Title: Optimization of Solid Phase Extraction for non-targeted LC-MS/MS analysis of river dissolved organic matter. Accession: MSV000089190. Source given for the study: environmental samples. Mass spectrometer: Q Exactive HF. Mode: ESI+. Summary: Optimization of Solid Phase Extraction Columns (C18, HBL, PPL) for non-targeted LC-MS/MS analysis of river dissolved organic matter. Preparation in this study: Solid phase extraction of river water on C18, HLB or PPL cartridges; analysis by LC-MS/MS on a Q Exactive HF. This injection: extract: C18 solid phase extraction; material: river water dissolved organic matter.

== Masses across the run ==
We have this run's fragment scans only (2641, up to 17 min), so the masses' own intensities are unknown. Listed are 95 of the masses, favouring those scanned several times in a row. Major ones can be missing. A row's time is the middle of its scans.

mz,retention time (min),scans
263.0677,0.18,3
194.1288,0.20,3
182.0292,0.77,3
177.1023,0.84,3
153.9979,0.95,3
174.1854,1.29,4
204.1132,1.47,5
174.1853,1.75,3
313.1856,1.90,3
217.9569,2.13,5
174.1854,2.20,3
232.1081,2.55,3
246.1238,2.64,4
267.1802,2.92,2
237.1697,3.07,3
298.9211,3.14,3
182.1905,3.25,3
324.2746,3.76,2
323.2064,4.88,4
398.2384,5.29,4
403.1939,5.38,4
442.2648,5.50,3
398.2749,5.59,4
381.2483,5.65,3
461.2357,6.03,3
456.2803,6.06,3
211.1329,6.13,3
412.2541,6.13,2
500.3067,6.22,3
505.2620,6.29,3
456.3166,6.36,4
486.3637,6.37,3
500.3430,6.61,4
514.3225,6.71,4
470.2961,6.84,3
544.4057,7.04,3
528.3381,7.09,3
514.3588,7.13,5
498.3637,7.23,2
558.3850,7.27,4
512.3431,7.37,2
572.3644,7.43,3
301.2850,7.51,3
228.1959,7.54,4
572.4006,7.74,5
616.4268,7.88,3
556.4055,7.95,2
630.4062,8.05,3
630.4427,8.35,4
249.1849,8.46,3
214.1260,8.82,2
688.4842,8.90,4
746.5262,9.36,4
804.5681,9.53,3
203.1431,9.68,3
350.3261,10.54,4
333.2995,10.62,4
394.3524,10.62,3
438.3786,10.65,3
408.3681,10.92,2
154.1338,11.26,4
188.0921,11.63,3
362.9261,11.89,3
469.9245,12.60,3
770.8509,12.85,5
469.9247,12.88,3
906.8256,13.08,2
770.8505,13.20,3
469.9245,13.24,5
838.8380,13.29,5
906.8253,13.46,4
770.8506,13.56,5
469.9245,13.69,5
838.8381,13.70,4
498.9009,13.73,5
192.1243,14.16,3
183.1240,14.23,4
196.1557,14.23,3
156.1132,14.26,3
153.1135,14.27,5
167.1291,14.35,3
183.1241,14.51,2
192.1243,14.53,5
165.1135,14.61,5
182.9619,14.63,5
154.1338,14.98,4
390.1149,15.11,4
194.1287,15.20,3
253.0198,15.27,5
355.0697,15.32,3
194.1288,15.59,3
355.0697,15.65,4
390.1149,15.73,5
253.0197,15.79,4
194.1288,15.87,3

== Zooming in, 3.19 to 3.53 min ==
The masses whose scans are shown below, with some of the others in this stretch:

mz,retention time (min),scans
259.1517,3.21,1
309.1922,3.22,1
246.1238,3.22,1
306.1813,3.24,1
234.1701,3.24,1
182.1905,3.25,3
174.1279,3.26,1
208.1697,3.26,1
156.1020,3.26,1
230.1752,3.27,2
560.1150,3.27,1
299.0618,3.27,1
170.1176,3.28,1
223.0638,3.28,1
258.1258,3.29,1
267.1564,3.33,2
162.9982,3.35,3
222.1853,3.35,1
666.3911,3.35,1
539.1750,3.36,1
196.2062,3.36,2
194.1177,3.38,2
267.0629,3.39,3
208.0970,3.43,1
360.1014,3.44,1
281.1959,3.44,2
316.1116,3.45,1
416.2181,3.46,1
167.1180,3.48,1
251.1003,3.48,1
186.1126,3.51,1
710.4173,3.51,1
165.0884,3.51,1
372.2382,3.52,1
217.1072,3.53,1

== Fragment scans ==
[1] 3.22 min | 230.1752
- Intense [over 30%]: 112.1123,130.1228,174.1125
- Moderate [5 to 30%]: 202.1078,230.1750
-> Likely Icaridin, CCC(C)OC(=O)N1CCCCC1CCO (C12H23NO3, [M+H]+). Class: Piperidines.
Structure candidates for C12H23NO3 [M+H]+, most likely first: Icaridin, CCC(C)OC(=O)N1CCCCC1CCO, p=81%; other, p=19%
Peaks: 230.1750 C12H24NO3+ precursor; 174.1125 C8H16NO3+ (*OC(=O)N1CCCCC1CCO); 130.1228 C7H16NO+ (*N1CCCCC1CCO); 112.1123 C7H14N+

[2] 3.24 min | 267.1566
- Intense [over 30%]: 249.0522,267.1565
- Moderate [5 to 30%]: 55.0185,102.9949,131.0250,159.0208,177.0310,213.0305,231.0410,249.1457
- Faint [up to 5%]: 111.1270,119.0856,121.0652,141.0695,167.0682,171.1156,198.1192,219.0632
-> Best ion formula, uncertain: C13H24NaO4+. This spectrum alone may not be enough to confirm it.

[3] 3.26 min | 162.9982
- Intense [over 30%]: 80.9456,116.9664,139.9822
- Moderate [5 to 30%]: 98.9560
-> Reads as inorganic or metal-containing ion.

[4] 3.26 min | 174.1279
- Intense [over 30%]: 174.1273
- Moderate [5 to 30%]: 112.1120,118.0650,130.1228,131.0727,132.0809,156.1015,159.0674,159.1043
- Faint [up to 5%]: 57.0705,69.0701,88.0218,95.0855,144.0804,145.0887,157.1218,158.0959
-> C12H16N+; most likely C12H15N as [M+H]+. No structure assigned.
Peaks: 174.1273 C12H16N+ precursor; 159.1043 C11H13N+•; 158.0959 C11H12N+; 145.0887 C10H11N+•; 144.0804 C10H10N+; 132.0809 C9H10N+; 131.0727 C9H9N+•; 118.0650 C8H8N+; 95.0855 C7H11+; 69.0701 C5H9+; 57.0705 C4H9+

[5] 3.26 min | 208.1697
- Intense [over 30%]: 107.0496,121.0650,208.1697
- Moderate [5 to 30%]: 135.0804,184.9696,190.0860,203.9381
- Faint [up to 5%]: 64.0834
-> The ion is C13H22NO+. Class: Benzene and substituted derivatives.
Peaks: 208.1697 C13H22NO+ precursor; 135.0804 C9H11O+; 121.0650 C8H9O+; 107.0496 C7H7O+

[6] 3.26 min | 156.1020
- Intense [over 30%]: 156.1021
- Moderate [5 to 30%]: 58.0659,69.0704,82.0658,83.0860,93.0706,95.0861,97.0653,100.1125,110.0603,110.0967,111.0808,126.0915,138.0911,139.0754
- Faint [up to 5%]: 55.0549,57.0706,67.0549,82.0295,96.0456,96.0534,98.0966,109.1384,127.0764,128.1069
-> The ion is C8H14NO2+.
Peaks: 156.1021 C8H14NO2+ precursor; 139.0754 C8H11O2+; 138.0911 C8H12NO+; 128.1069 C7H14NO+; 127.0764 C7H11O2+; 126.0915 C7H12NO+; 111.0808 C7H11O+; 110.0967 C7H12N+; 110.0603 C6H8NO+; 100.1125 C6H14N+; 98.0966 C6H12N+; 97.0653 C6H9O+; 95.0861 C7H11+; 93.0706 C7H9+; 83.0860 C6H11+; 82.0658 C5H8N+; 82.0295 C4H4NO+; 69.0704 C5H9+; 67.0549 C5H7+; 58.0659 C3H8N+; 57.0706 C4H9+; 55.0549 C4H7+

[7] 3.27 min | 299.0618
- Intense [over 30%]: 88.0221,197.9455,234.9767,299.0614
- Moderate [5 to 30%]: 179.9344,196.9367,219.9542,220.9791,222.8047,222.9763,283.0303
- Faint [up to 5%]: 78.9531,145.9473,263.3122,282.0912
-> Reads as inorganic or metal-containing ion.

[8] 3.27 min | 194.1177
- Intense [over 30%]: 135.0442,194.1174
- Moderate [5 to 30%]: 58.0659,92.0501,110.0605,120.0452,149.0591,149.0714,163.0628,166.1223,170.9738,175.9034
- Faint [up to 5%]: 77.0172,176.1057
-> C11H16NO2+; most likely C11H15NO2 as [M+H]+. No structure assigned.
Peaks: 194.1174 C11H16NO2+ precursor; 166.1223 C10H16NO+; 149.0591 C9H9O2+; 135.0442 C8H7O2+; 120.0452 C7H6NO+; 110.0605 C6H8NO+; 92.0501 C6H6N+; 58.0659 C3H8N+

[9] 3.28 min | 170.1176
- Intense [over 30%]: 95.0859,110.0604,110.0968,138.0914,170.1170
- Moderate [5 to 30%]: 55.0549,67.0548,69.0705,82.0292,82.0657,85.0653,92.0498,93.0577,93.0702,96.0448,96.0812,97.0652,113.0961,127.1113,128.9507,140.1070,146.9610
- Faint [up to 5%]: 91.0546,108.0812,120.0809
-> The ion is C9H16NO2+.
Peaks: 170.1170 C9H16NO2+ precursor; 140.1070 C8H14NO+; 138.0914 C8H12NO+; 127.1113 C8H15O+; 120.0809 C8H10N+; 113.0961 C7H13O+; 110.0968 C7H12N+; 110.0604 C6H8NO+; 108.0812 C7H10N+; 97.0652 C6H9O+; 96.0812 C6H10N+; 96.0448 C5H6NO+; 95.0859 C7H11+; 93.0702 C7H9+; 93.0577 C6H7N+•; 92.0498 C6H6N+; 91.0546 C7H7+; 85.0653 C5H9O+; 82.0657 C5H8N+; 82.0292 C4H4NO+; 69.0705 C5H9+; 67.0548 C5H7+; 55.0549 C4H7+

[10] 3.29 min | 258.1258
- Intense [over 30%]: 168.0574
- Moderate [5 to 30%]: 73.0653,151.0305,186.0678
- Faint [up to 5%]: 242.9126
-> C13H21ClNO2+; most likely C13H20ClNO2 as [M+H]+. No structure assigned. Class: Benzene and substituted derivatives.
Structure candidates for C13H20ClNO2 [M+H]+, most likely first: CC(NC(C)(C)CO)C(O)c1ccc(Cl)cc1, p=15%; CC(NC(C)(C)CO)C(O)c1cccc(Cl)c1, p=13%; other, p=72%
Peaks: 186.0678 C9H13ClNO+; 168.0574 C9H11ClN+; 73.0653 C4H9O+

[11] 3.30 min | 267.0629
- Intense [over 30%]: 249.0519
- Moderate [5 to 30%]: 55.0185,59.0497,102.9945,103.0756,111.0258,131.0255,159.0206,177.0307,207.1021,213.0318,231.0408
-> Tentatively 3-[bis(2-carboxyethyl)phosphoryl]propanoic acid, O=C(O)CCP(=O)(CCC(=O)O)CCC(=O)O (C9H15O7P, [M+H]+). Class: Carboxylic acids and derivatives.
Structure candidates for C9H15O7P [M+H]+, most likely first: 3-[bis(2-carboxyethyl)phosphoryl]propanoic acid, O=C(O)CCP(=O)(CCC(=O)O)CCC(=O)O, p=55%; other, p=45%
Peaks: 249.0519 C9H14O6P+; 213.0318 C9H10O4P+; 177.0307 C6H10O4P+; 159.0206 C6H8O3P+; 103.0756 C5H11O2+; 59.0497 C3H7O+; 55.0185 C3H3O+

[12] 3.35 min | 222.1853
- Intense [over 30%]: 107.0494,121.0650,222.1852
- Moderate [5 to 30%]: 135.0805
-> The ion is C14H24NO+. Class: Benzene and substituted derivatives.
Peaks: 222.1852 C14H24NO+ precursor; 135.0805 C9H11O+; 121.0650 C8H9O+; 107.0494 C7H7O+

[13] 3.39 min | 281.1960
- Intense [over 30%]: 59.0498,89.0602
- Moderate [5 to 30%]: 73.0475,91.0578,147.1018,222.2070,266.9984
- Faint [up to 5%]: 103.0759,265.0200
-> C13H29O6+; most likely C13H28O6 as [M+H]+. No structure assigned. Class: Organooxygen compounds.
Structure candidates for C13H28O6 [M+H]+, most likely first: CC(O)COC(C)COC(C)COCCOCCO (in silico), p=6%; CC(CO)OCC(C)OCC(C)OCCOCCO (in silico), p=6%; OCCCOCCCOCCCOCCOCCO (in silico), p=3%; other, p=85%
Peaks: 147.1018 C7H15O3+; 103.0759 C5H11O2+; 89.0602 C4H9O2+; 59.0498 C3H7O+

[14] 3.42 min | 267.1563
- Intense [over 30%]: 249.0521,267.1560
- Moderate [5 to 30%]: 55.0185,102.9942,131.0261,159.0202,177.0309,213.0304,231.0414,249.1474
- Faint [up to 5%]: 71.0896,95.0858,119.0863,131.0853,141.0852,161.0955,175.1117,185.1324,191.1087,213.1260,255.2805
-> Low-mass fragments fit 95.0858 C7H11+.

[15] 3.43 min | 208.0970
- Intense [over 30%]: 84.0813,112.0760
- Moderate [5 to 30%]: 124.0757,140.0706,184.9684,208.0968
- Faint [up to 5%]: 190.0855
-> Likely 1-[2-(furan-2-yl)-2-oxoethyl]piperidin-2-one, O=C(CN1CCCCC1=O)c1ccco1 (C11H13NO3, [M+H]+). Class: Organooxygen compounds.
Structure candidates for C11H13NO3 [M+H]+, most likely first: 1-[2-(furan-2-yl)-2-oxoethyl]piperidin-2-one, O=C(CN1CCCCC1=O)c1ccco1, p=77%; other, p=23%
Peaks: 208.0968 C11H14NO3+ precursor; 190.0855 C11H12NO2+; 140.0706 C7H10NO2+ (*C(=O)CN1CCCCC1=O); 124.0757 C7H10NO+; 112.0760 C6H10NO+ (*CN1CCCCC1=O); 84.0813 C5H10N+ tetrahydropyridinium (piperidine type)

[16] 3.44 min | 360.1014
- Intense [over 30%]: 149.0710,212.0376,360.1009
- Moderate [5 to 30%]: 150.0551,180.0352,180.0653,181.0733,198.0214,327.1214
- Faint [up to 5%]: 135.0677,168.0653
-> Neutral formula C17H17N3O4S ([M+H]+); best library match Omeprazole sulfide 5-carboxylic acid, SMILES COc1ccc2[nH]c(SCc3ncc(C(=O)O)c(OC)c3C)nc2c1. No standard was run, so an isomer is possible.
Peaks: 360.1009 C17H18N3O4S+ precursor; 327.1214 C17H17N3O4+•; 212.0376 C9H10NO3S+ (*SCc1ncc(C(=O)O)c(OC)c1C); 180.0653 C9H10NO3+ (*Cc1ncc(C(=O)O)c(OC)c1C); 180.0352 C8H8N2OS+•; 150.0551 C8H8NO2+; 149.0710 C8H9N2O+ (*c1nc2cc(OC)ccc2[nH]1)

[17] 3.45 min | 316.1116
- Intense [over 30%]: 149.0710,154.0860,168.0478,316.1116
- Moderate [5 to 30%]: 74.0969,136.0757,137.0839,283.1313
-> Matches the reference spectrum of Omeprazole 4-desmethylthioether. Formula C16H17N3O2S, ion [M+H]+, structure COc1ccc2[nH]c(SCc3[nH]cc(C)c(=O)c3C)nc2c1. (Organoheterocyclic compounds > Benzimidazoles).
Peaks: 316.1116 C16H18N3O2S+ precursor; 283.1313 C16H17N3O2+•; 168.0478 C8H10NOS+ (*SCc1[nH]cc(C)c(=O)c1C); 149.0710 C8H9N2O+ (*c1nc2cc(OC)ccc2[nH]1); 137.0839 C8H11NO+•; 136.0757 C8H10NO+ (*Cc1[nH]cc(C)c(=O)c1C)

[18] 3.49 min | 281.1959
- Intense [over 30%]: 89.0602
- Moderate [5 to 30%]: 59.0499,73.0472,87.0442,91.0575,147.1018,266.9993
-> C13H29O6+; most likely C13H28O6 as [M+H]+. No structure assigned. Class: Organooxygen compounds.
Structure candidates for C13H28O6 [M+H]+, most likely first: CC(O)COC(C)COC(C)COCCOCCO (in silico), p=6%; CC(CO)OCC(C)OCC(C)OCCOCCO (in silico), p=6%; OCCCOCCCOCCCOCCOCCO (in silico), p=3%; other, p=85%
Peaks: 147.1018 C7H15O3+; 89.0602 C4H9O2+; 87.0442 C4H7O2+; 59.0499 C3H7O+

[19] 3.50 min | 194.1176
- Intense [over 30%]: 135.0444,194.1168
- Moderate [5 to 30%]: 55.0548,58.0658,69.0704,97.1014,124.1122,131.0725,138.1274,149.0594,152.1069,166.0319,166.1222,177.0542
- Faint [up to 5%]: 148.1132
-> The ion is C11H16NO2+.
Peaks: 194.1168 C11H16NO2+ precursor; 166.1222 C10H16NO+; 152.1069 C9H14NO+; 149.0594 C9H9O2+; 148.1132 C10H14N+; 138.1274 C9H16N+; 135.0444 C8H7O2+; 124.1122 C8H14N+; 97.1014 C7H13+; 69.0704 C5H9+; 58.0658 C3H8N+; 55.0548 C4H7+

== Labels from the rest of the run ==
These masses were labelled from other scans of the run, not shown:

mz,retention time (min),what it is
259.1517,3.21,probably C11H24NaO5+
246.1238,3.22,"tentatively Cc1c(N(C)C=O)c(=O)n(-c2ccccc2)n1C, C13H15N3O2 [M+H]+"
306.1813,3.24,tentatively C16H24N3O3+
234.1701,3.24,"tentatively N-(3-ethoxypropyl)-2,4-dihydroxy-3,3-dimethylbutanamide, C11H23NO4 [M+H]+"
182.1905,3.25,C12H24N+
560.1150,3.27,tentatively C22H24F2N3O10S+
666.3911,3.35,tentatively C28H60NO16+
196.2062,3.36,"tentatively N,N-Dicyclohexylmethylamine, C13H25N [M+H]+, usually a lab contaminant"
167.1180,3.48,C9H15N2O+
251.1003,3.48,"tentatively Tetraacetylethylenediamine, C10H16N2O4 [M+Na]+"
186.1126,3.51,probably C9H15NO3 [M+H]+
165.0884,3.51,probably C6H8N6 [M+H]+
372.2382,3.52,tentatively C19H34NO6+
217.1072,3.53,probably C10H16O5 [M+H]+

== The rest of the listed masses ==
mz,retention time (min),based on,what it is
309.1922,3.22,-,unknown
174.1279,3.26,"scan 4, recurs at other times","probably C12H15N [M+H]+ (perhaps background, or a peak's tail)"
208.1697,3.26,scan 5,C13H22NO+
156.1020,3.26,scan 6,C8H14NO2+
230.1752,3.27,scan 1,"likely Icaridin, C12H23NO3 [M+H]+"
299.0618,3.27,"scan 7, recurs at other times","probably an inorganic or metal-containing ion (perhaps background, or a peak's tail)"
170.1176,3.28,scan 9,C9H16NO2+
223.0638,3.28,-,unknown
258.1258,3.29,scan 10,probably C13H20ClNO2 [M+H]+
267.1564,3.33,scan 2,tentatively C13H24NaO4+
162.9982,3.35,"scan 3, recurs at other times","probably an inorganic or metal-containing ion (perhaps background, or a peak's tail)"
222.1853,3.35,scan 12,C14H24NO+
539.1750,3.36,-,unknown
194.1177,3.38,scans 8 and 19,probably C11H15NO2 [M+H]+
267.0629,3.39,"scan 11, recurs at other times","tentatively 3-[bis(2-carboxyethyl)phosphoryl]propanoic acid, C9H15O7P [M+H]+ (perhaps background, or a peak's tail)"
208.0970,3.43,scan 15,"likely 1-[2-(furan-2-yl)-2-oxoethyl]piperidin-2-one, C11H13NO3 [M+H]+"
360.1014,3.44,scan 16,"putatively Omeprazole sulfide 5-carboxylic acid, C17H17N3O4S [M+H]+"
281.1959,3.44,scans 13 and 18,probably C13H28O6 [M+H]+
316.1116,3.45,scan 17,"putatively Omeprazole 4-desmethylthioether, C16H17N3O2S [M+H]+"
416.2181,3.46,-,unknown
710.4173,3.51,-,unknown